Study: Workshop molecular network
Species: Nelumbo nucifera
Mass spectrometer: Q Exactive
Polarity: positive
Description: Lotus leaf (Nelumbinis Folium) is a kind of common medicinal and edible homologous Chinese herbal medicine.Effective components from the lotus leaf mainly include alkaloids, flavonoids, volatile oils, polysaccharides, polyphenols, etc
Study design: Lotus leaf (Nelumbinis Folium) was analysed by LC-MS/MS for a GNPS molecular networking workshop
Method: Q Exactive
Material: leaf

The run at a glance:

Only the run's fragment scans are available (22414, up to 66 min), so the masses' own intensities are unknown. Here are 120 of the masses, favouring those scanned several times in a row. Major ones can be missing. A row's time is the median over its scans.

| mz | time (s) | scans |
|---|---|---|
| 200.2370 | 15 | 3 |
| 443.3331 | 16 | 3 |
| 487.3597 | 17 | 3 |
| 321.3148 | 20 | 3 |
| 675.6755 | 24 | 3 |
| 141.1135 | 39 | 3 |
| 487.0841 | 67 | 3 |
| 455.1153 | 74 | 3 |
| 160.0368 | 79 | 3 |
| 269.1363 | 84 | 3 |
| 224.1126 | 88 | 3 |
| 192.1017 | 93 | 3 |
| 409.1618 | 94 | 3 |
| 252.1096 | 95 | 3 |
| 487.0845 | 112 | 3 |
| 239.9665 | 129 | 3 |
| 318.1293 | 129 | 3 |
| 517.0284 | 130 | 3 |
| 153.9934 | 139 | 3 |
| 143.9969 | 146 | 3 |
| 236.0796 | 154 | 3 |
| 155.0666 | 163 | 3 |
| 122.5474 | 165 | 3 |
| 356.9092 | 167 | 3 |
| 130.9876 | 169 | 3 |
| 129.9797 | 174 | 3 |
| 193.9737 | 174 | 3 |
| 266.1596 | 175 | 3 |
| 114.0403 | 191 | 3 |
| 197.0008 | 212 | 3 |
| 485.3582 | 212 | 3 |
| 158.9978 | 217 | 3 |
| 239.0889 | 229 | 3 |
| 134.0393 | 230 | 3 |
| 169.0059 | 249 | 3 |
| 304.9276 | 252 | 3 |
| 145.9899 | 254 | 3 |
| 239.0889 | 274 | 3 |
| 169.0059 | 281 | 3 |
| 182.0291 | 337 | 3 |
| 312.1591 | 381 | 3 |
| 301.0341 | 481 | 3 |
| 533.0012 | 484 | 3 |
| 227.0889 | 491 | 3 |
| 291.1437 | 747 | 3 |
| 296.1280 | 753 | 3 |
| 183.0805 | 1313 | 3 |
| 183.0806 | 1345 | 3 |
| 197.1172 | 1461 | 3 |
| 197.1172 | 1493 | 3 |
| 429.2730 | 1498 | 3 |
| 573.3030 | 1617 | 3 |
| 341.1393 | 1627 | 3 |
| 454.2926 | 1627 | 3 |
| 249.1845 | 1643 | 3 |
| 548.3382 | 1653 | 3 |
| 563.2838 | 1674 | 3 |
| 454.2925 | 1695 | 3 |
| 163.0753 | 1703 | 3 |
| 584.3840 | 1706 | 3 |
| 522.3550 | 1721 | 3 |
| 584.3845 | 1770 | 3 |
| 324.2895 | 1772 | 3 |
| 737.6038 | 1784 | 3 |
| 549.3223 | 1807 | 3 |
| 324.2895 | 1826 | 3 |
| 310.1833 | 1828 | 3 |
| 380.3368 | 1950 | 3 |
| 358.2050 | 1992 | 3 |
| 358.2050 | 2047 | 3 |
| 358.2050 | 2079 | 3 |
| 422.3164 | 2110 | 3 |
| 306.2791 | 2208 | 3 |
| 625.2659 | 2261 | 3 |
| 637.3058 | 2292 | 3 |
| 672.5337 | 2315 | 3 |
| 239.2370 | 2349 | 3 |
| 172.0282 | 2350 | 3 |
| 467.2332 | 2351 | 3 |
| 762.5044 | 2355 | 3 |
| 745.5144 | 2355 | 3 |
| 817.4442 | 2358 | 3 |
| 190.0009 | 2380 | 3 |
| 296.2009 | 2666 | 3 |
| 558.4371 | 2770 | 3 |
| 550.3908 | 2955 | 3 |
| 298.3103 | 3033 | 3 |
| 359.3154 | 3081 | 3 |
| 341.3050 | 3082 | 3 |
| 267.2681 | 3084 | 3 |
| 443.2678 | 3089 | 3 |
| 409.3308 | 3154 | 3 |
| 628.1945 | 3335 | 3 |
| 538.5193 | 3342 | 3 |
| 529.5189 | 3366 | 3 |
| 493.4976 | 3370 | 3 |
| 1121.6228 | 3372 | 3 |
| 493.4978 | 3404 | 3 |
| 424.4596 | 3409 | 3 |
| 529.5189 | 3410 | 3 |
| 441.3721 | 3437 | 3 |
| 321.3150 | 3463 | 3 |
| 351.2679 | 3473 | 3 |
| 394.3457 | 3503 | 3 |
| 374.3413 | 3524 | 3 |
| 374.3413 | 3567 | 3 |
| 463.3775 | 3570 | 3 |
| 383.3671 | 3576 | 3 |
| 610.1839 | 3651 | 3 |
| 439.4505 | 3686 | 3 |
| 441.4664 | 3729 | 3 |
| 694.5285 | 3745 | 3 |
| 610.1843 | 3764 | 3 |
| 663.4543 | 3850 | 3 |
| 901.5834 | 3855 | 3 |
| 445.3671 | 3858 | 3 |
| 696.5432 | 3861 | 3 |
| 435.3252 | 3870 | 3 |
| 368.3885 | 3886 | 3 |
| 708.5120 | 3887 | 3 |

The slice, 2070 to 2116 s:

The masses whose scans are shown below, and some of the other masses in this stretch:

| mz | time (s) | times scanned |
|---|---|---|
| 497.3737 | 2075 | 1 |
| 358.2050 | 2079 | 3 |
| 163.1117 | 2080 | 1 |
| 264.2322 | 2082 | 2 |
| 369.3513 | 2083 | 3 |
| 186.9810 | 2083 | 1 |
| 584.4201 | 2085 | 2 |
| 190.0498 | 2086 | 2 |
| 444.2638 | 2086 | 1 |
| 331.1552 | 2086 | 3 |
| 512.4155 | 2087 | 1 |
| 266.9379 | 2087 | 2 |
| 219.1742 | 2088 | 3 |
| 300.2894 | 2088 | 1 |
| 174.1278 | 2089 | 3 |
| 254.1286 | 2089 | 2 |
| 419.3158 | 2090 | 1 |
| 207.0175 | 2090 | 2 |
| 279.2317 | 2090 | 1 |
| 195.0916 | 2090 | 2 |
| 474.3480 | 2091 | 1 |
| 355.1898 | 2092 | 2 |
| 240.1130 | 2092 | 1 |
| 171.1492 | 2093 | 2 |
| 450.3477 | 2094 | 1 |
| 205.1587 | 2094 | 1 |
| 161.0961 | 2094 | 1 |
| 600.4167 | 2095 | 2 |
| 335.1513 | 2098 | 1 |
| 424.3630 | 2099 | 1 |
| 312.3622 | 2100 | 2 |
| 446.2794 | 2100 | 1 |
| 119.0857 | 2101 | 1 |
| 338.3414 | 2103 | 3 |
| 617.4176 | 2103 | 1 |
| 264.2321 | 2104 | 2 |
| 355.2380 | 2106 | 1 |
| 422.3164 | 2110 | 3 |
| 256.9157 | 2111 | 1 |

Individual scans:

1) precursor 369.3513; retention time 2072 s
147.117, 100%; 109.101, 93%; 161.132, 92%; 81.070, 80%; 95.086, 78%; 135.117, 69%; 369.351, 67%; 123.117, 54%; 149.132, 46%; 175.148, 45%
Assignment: The ion is C27H45+. Likely class: Steroids and steroid derivatives.
Possible structures (probability): Cholestan-3-One, CC(C)CCCC(C)C1CCC2C3CCC4CC(=O)CCC4(C)C3CCC12C as [M+H-H2O]+, p=18% | 5-beta-cholestan-3-beta,6-beta-diol, CC(C)CCCC(C)C1CCC2C3CC(O)C4CC(O)CCC4(C)C3CCC12C as [M+H-2H2O]+, p=7% | 5beta-cholestane-3alpha,7alpha-diol, CC(C)CCCC(C)C1CCC2C3C(O)CC4CC(O)CCC4(C)C3CCC12C as [M+H-2H2O]+, p=6% | 5alpha-Hydroxycholesterol, CC(C)CCCC(C)C1CCC2C3CCC4(O)CC(O)CCC4(C)C3CCC12C as [M+H-2H2O]+, p=6% | CC(C)CCCC(C)C1CCC2C3CCC4CC(O)CC(O)C4(C)C3CCC12C as [M+H-2H2O]+, p=5% | not listed, p=58%
Annotated peaks: 81.070 C6H9+ | 95.086 C7H11+ | 109.101 C8H13+ | 123.117 C9H15+ | 135.117 C10H15+ | 147.117 C11H15+ | 149.132 C11H17+ | 161.132 C12H17+ | 175.148 C13H19+ | 369.351 precursor

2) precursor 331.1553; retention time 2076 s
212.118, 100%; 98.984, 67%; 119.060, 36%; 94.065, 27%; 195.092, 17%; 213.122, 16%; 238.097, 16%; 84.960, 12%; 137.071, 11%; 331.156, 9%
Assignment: Best ion formula, uncertain: C20H19N4O+. Likely class: Benzene and substituted derivatives.
Possible structures for C20H18N4O [M+H]+ (probability): 1-(N,N'-diphenylcarbamimidoyl)-3-phenylurea, O=C(NC(=Nc1ccccc1)Nc1ccccc1)Nc1ccccc1, p=34% | not listed, p=66%
Annotated peaks: 94.065 C6H8N+ | 119.060 C7H7N2+ | 137.071 C7H9N2O+ | 195.092 C13H11N2+ | 212.118 C13H14N3+ | 238.097 C14H12N3O+ (loss of C6H7N) | 331.156 precursor

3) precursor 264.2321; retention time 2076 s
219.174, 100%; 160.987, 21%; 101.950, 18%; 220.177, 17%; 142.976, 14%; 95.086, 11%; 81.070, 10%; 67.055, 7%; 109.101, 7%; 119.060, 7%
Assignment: The ion is C17H30NO+. Likely class: Benzene and substituted derivatives.
Annotated peaks: 67.055 C5H7+ | 81.070 C6H9+ | 95.086 C7H11+ | 109.101 C8H13+ | 219.174 C15H23O+ (loss of C2H7N)

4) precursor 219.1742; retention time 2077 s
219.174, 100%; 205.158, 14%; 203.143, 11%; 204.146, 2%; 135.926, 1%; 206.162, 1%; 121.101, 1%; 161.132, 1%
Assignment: The ion is C15H23O+.
Annotated peaks: 121.101 C9H13+ (loss of C6H10O) | 203.143 C14H19O+ (loss of CH4) | 205.158 C14H21O+ (loss of CH2) | 219.174 precursor

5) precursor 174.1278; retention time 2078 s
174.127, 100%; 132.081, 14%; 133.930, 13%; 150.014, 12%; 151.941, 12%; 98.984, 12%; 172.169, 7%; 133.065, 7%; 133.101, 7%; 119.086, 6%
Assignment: Best ion formula, uncertain: C12H16N+. May be an in-source fragment.

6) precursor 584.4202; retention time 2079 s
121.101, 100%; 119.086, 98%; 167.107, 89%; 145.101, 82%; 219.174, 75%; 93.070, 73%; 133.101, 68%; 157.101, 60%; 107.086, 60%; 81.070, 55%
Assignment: By mass alone: 157.101 C12H13+, 145.101 C11H13+, 133.101 C10H13+, 121.101 C9H13+, 119.086 C9H11+, 107.086 C8H11+, 93.070 C7H9+, 81.070 C6H9+.

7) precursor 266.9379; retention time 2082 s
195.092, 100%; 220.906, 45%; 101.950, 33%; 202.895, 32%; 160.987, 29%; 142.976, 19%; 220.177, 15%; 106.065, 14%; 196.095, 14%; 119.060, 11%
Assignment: Unassigned.

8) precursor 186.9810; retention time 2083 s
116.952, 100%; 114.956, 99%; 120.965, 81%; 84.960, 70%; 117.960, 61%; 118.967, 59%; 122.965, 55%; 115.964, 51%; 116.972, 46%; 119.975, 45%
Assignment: Reads as inorganic or metal-containing ion.

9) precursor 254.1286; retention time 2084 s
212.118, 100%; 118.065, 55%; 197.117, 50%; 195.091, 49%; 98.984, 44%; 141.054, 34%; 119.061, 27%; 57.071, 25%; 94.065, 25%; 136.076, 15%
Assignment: Ion C15H16N3O+, likely [M+H]+ of C15H15N3O; structure open. Likely class: Benzene and substituted derivatives.
Possible structures for C15H15N3O [M+H]+ (probability): N-(N,N'-diphenylcarbamimidoyl)acetamide, CC(=O)NC(=Nc1ccccc1)Nc1ccccc1, p=13% | CC(=O)N(C(N)=Nc1ccccc1)c1ccccc1 (in silico), p=4% | not listed, p=83%
Annotated peaks: 57.071 C4H9+ | 94.065 C6H8N+ | 118.065 C8H8N+ | 119.061 C7H7N2+ | 136.076 C8H10NO+ | 195.091 C13H11N2+ (loss of C2H5NO) | 212.118 C13H14N3+ (loss of C2H2O)

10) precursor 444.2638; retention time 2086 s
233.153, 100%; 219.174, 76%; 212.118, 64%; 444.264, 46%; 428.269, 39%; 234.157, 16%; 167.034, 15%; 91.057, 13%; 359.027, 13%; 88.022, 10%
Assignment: No annotation.

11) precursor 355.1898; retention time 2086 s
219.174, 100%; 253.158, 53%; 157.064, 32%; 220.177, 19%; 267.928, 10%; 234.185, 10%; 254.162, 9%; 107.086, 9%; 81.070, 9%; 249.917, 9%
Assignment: Ion C22H27O4+, likely [M+H]+ of C22H26O4; structure open. Likely class: Steroids and steroid derivatives.
Possible structures for C22H26O4 [M+H]+ (probability): CC(=O)Oc1ccc2c(c1)C=CC1C2CCC2(C)C(OC(C)=O)CCC12 (in silico), p=13% | not listed, p=87%
Annotated peaks: 81.070 C6H9+ | 107.086 C8H11+ | 157.064 C11H9O+ | 219.174 C15H23O+ | 253.158 C18H21O+

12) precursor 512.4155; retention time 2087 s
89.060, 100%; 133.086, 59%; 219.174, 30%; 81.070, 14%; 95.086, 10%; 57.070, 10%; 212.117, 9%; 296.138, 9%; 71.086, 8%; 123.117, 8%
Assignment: Best ion formula, uncertain: C26H58NO8+.
Possible structures for C26H54O8 [M+NH4]+ (probability): Dodecylheptaglycol, CCCCCCCCCCCCOCCOCCOCCOCCOCCOCCOCCO, p=35% | not listed, p=65%
Annotated peaks: 57.070 C4H9+ | 71.086 C5H11+ | 81.070 C6H9+ | 89.060 C4H9O2+ | 95.086 C7H11+ | 123.117 C9H15+ | 133.086 C6H13O3+ | 219.174 C15H23O+

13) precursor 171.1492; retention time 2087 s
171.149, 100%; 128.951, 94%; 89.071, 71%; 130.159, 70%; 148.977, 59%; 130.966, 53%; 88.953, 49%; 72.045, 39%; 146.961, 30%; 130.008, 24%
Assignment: Ion C9H19N2O+, likely [M+H]+ of C9H18N2O; structure open. Some main peaks are unassigned, so the spectrum may be mixed.

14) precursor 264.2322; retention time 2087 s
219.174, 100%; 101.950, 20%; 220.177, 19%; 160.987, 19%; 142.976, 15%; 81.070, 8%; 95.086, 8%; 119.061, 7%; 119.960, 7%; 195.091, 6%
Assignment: The ion is C17H30NO+. Likely class: Benzene and substituted derivatives.
Annotated peaks: 81.070 C6H9+ | 95.086 C7H11+ | 219.174 C15H23O+ (loss of C2H7N)

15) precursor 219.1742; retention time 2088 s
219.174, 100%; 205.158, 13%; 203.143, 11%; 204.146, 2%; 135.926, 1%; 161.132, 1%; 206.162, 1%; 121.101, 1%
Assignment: The ion is C15H23O+.
Annotated peaks: 161.132 C12H17+ (loss of C3H6O) | 203.143 C14H19O+ (loss of CH4) | 205.158 C14H21O+ (loss of CH2) | 219.174 precursor

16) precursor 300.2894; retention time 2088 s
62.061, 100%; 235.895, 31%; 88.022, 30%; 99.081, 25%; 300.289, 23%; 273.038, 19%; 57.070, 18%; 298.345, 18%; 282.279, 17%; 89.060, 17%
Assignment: Level 3: NAE 16:0 | C18H37NO2 | [M+H]+. The spectrum gives chain length, not branching or attachment site.
Annotated peaks: 57.070 C4H9+ | 62.061 C2H8NO+ | 99.081 C6H11O+ | 282.279 C18H36NO+ (loss of H2O) | 300.289 precursor

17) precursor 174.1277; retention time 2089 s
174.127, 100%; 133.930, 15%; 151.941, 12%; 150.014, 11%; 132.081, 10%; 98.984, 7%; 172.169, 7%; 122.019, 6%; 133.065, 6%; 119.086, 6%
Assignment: Best ion formula, uncertain: C12H16N+. The call may need more than this one scan.

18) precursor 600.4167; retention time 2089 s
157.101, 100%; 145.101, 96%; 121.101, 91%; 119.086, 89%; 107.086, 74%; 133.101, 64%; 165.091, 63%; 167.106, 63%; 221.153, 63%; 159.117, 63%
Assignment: By mass alone: 159.117 C12H15+, 157.101 C12H13+, 145.101 C11H13+, 133.101 C10H13+, 121.101 C9H13+, 119.086 C9H11+, 107.086 C8H11+.

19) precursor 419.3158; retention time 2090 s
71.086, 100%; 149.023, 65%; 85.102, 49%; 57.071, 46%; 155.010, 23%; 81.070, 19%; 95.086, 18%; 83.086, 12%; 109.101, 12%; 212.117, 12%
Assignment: Tentatively Diisononyl phthalate, CC(C)CCCCCCOC(=O)c1ccccc1C(=O)OCCCCCCC(C)C or a related isomer (C26H42O4, [M+H]+). Likely class: Benzene and substituted derivatives.
Annotated peaks: 57.071 C4H9+ | 71.086 C5H11+ | 81.070 C6H9+ | 83.086 C6H11+ | 85.102 C6H13+ | 95.086 C7H11+ | 109.101 C8H13+ | 149.023 C8H5O3+

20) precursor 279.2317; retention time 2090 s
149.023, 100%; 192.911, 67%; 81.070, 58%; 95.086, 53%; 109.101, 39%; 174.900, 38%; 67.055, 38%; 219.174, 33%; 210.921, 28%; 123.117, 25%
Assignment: The ion is C18H31O2+.

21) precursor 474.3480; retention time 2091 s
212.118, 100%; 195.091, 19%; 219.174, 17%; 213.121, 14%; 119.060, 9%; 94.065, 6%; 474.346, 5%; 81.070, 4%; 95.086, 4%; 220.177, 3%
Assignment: By mass alone: 119.060 C7H7N2+, 94.065 C6H8N+.

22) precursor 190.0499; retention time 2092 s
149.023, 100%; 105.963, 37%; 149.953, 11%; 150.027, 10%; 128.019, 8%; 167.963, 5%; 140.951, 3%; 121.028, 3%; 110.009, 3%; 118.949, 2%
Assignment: Best ion formula, uncertain: C10H8NO3+.
Annotated peaks: 149.023 C8H5O3+ (loss of C2H3N)

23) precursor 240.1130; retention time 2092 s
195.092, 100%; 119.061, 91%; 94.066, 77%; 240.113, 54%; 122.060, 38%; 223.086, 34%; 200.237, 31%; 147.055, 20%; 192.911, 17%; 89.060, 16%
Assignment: Ion C14H14N3O+, likely [M+H]+ of C14H13N3O; structure open.
Annotated peaks: 94.066 C6H8N+ | 119.061 C7H7N2+ | 122.060 C7H8NO+ | 147.055 C8H7N2O+ (loss of C6H7N) | 195.092 C13H11N2+ (loss of CH3NO) | 223.086 C14H11N2O+ (loss of NH3) | 240.113 precursor

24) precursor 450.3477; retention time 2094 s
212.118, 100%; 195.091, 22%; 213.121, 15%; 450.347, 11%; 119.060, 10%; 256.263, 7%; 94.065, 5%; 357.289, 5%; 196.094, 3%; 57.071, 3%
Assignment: Ion C29H44N3O+, likely [M+H]+ of C29H43N3O; structure open.
Possible structures for C29H43N3O [M+H]+ (probability): CCCCCCCCCCCCCCCC(=O)NC(=Nc1ccccc1)Nc1ccccc1 (in silico), p=22% | not listed, p=78%
Annotated peaks: 94.065 C6H8N+ | 119.060 C7H7N2+ | 195.091 C13H11N2+ | 212.118 C13H14N3+ | 256.263 C16H34NO+ | 450.347 precursor

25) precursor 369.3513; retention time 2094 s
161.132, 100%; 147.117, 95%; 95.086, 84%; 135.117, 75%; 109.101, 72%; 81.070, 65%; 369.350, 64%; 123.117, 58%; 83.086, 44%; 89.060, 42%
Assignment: Tentatively 5-beta-cholestan-3-beta,6-beta-diol, CC(C)CCCC(C)C1CCC2C3CC(O)C4CC(O)CCC4(C)C3CCC12C or a related isomer (C27H48O2, [M+H-2H2O]+). Likely class: Steroids and steroid derivatives.
Annotated peaks: 81.070 C6H9+ | 83.086 C6H11+ | 95.086 C7H11+ | 109.101 C8H13+ | 123.117 C9H15+ | 135.117 C10H15+ | 147.117 C11H15+ | 161.132 C12H17+ | 369.350 precursor

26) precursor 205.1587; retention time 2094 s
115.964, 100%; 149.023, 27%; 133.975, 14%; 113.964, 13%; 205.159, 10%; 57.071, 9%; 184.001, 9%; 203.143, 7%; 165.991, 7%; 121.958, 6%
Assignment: Best ion formula, uncertain: C14H21O+. The call may need more than this one scan.

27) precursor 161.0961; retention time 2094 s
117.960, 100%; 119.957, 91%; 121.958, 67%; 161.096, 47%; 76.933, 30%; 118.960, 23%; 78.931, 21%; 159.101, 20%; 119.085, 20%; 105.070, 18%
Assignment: Best ion formula, uncertain: C11H13O+. The call may need more than this one scan. Some main peaks are unassigned, so the spectrum may be mixed.

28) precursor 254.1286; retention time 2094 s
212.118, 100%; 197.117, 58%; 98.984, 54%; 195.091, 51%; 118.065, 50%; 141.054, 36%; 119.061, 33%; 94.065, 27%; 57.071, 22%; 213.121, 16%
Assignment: Ion C15H16N3O+, likely [M+H]+ of C15H15N3O; structure open. Likely class: Benzene and substituted derivatives.
Possible structures for C15H15N3O [M+H]+ (probability): N-(N,N'-diphenylcarbamimidoyl)acetamide, CC(=O)NC(=Nc1ccccc1)Nc1ccccc1, p=13% | CC(=O)N(C(N)=Nc1ccccc1)c1ccccc1 (in silico), p=4% | not listed, p=83%
Annotated peaks: 57.071 C4H9+ | 94.065 C6H8N+ | 118.065 C8H8N+ | 119.061 C7H7N2+ | 195.091 C13H11N2+ (loss of C2H5NO) | 212.118 C13H14N3+ (loss of C2H2O)

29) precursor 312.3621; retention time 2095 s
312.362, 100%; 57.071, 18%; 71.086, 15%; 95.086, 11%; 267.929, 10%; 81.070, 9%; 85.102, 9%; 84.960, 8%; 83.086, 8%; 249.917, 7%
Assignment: Ion C21H46N+, likely [M+NH4]+ of C21H42; structure open.

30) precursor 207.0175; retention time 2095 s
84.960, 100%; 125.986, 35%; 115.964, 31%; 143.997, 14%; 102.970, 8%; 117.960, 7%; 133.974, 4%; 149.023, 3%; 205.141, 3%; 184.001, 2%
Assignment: Reads as inorganic or metal-containing ion.

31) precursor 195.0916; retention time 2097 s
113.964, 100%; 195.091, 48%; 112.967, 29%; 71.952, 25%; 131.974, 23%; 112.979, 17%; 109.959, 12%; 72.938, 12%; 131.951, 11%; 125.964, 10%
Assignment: The ion is C13H11N2+. May be an in-source fragment. Some main peaks are unassigned, so the spectrum may be mixed.

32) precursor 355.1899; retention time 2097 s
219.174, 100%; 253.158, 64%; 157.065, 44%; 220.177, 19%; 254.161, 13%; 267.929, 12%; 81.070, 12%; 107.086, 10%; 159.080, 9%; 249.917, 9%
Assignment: Ion C22H27O4+, likely [M+H]+ of C22H26O4; structure open. Likely class: Steroids and steroid derivatives.
Possible structures for C22H26O4 [M+H]+ (probability): CC(=O)Oc1ccc2c(c1)C=CC1C2CCC2(C)C(OC(C)=O)CCC12 (in silico), p=13% | not listed, p=87%
Annotated peaks: 81.070 C6H9+ | 107.086 C8H11+ | 157.065 C11H9O+ | 159.080 C11H11O+ | 219.174 C15H23O+ | 253.158 C18H21O+

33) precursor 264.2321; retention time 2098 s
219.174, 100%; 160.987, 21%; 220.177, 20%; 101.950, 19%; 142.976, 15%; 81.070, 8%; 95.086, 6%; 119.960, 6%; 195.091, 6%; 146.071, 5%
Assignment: The ion is C17H30NO+. Likely class: Benzene and substituted derivatives.
Annotated peaks: 81.070 C6H9+ | 95.086 C7H11+ | 219.174 C15H23O+ (loss of C2H7N)

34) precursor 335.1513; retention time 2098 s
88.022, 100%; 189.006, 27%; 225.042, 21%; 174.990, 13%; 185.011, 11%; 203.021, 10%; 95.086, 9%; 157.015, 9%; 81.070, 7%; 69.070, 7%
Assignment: By mass alone: 95.086 C7H11+, 81.070 C6H9+, 69.070 C5H9+.

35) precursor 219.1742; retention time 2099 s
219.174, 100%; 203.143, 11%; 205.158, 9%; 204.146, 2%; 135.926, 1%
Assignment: Ion C15H23O+, likely [M+H]+ of C15H22O; structure open.
Possible structures for C15H22O [M+H]+ (probability): 2-[1-methyl-2,4-bis(prop-1-en-2-yl)cyclohexyl]ethenone, C=C(C)C1CCC(C)(C=C=O)C(C(=C)C)C1, p=15% | 2,2,3,4,5,6,7-heptamethyl-4H-1-benzofuran, CC1=C2OC(C)(C)C(C)=C2C(C)C(C)=C1C, p=4% | not listed, p=81%
Annotated peaks: 203.143 C14H19O+ (loss of CH4) | 205.158 C14H21O+ (loss of CH2) | 219.174 precursor

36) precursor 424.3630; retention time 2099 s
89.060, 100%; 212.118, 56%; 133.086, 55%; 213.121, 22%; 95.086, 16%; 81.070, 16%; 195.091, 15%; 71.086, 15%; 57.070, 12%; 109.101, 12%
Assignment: Ion C22H50NO6+, likely [M+NH4]+ of C22H46O6; structure open.
Annotated peaks: 57.070 C4H9+ | 71.086 C5H11+ | 81.070 C6H9+ | 95.086 C7H11+ | 109.101 C8H13+

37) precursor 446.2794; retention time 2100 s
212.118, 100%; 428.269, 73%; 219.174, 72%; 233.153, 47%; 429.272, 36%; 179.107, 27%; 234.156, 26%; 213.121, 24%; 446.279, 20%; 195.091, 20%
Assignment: Precursor loses H2O to 428.269.

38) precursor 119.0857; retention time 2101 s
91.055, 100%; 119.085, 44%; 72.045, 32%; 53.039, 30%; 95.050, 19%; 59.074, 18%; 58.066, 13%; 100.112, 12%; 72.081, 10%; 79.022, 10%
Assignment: The ion is C9H11+. May be an in-source fragment.
Annotated peaks: 53.039 C4H5+ (loss of C5H6) | 91.055 C7H7+ (loss of C2H4) | 119.085 precursor

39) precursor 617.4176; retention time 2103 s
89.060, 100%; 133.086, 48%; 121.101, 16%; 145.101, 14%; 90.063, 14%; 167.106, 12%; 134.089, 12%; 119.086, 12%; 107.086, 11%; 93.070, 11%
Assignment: By mass alone: 133.086 C6H13O3+, 121.101 C9H13+, 119.086 C9H11+, 107.086 C8H11+, 93.070 C7H9+, 89.060 C4H9O2+.

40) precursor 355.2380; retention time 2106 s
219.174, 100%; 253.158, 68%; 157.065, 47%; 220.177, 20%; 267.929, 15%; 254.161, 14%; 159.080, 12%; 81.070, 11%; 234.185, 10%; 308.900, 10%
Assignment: By mass alone: 159.080 C11H11O+, 157.065 C11H9O+, 81.070 C6H9+.

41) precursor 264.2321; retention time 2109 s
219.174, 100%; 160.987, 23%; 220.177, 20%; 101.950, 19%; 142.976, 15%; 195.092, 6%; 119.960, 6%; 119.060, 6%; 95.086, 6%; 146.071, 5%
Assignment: The ion is C17H30NO+. Likely class: Benzene and substituted derivatives.
Annotated peaks: 95.086 C7H11+ | 219.174 C15H23O+ (loss of C2H7N)

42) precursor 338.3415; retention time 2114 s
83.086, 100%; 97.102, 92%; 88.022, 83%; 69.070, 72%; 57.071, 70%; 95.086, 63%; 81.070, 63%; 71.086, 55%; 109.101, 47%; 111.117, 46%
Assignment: Probably FA 22:1 amide, C22H43NO, as [M+H]+.
Annotated peaks: 57.071 C4H9+ | 69.070 C5H9+ | 71.086 C5H11+ | 81.070 C6H9+ | 83.086 C6H11+ | 95.086 C7H11+ | 97.102 C7H13+ | 109.101 C8H13+ | 111.117 C8H15+

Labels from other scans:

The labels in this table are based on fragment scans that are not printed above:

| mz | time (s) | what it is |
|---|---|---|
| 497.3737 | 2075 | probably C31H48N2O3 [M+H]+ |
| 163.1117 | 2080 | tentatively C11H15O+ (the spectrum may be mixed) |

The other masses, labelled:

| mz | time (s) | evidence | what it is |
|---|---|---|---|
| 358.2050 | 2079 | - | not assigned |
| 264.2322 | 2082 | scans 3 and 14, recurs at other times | C17H30NO+ (perhaps background, or a peak's tail) |
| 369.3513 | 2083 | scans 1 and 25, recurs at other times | tentatively 5-beta-cholestan-3-beta,6-beta-diol or an isomer, C27H48O2 [M+H-2H2O]+ (perhaps background, or a peak's tail) |
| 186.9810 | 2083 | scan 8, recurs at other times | probably an inorganic or metal-containing ion (perhaps background, or a peak's tail) |
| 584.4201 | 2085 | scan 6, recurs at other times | not assigned (perhaps background, or a peak's tail) |
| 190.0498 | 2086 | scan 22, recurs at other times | tentatively C10H8NO3+ (perhaps background, or a peak's tail) |
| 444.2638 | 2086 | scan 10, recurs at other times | not assigned (perhaps background, or a peak's tail) |
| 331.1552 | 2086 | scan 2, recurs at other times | tentatively C20H19N4O+ (perhaps background, or a peak's tail) |
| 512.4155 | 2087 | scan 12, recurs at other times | tentatively C26H58NO8+ (perhaps background, or a peak's tail) |
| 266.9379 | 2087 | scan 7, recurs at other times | not assigned (perhaps background, or a peak's tail) |
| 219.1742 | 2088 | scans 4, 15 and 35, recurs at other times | probably C15H22O [M+H]+ (perhaps background, or a peak's tail) |
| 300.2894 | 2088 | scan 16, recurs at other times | NAE 16:0, C18H37NO2 [M+H]+ (perhaps background, or a peak's tail) |
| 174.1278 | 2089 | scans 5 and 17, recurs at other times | tentatively C12H16N+ (perhaps background, or a peak's tail) |
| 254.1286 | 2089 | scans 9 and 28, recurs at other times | probably C15H15N3O [M+H]+ (perhaps background, or a peak's tail) |
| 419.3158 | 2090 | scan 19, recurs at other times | tentatively Diisononyl phthalate or an isomer, C26H42O4 [M+H]+, usually a lab contaminant (perhaps background, or a peak's tail) |
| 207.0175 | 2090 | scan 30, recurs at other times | probably an inorganic or metal-containing ion (perhaps background, or a peak's tail) |
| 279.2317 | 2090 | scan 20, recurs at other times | probably C18H31O2+ (perhaps background, or a peak's tail) |
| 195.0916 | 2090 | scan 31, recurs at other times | probably C13H11N2+ (the spectrum may be mixed) (perhaps background, or a peak's tail) |
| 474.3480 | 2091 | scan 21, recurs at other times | not assigned (perhaps background, or a peak's tail) |
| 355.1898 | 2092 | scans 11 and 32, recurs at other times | probably C22H26O4 [M+H]+ (perhaps background, or a peak's tail) |
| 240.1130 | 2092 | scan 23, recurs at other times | probably C14H13N3O [M+H]+ (perhaps background, or a peak's tail) |
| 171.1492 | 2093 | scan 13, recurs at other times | probably C9H18N2O [M+H]+ (the spectrum may be mixed) (perhaps background, or a peak's tail) |
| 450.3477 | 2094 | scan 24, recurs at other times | probably C29H43N3O [M+H]+ (perhaps background, or a peak's tail) |
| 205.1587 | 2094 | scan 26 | tentatively C14H21O+ |
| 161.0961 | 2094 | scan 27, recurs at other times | tentatively C11H13O+ (the spectrum may be mixed) (perhaps background, or a peak's tail) |
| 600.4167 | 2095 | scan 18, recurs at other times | not assigned (perhaps background, or a peak's tail) |
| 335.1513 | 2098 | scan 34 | not assigned |
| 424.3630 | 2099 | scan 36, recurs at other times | probably C22H46O6 [M+NH4]+ (perhaps background, or a peak's tail) |
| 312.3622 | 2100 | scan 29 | probably C21H42 [M+NH4]+ |
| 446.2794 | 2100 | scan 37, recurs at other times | not assigned (perhaps background, or a peak's tail) |
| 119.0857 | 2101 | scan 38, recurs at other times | probably C9H11+ (perhaps background, or a peak's tail) |
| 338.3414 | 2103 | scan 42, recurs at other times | likely FA 22:1 amide, C22H43NO [M+H]+, usually a lab contaminant (perhaps background, or a peak's tail) |
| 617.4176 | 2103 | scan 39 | not assigned |
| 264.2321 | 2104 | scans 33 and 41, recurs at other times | C17H30NO+ (perhaps background, or a peak's tail) |
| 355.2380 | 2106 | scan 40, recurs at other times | not assigned (perhaps background, or a peak's tail) |
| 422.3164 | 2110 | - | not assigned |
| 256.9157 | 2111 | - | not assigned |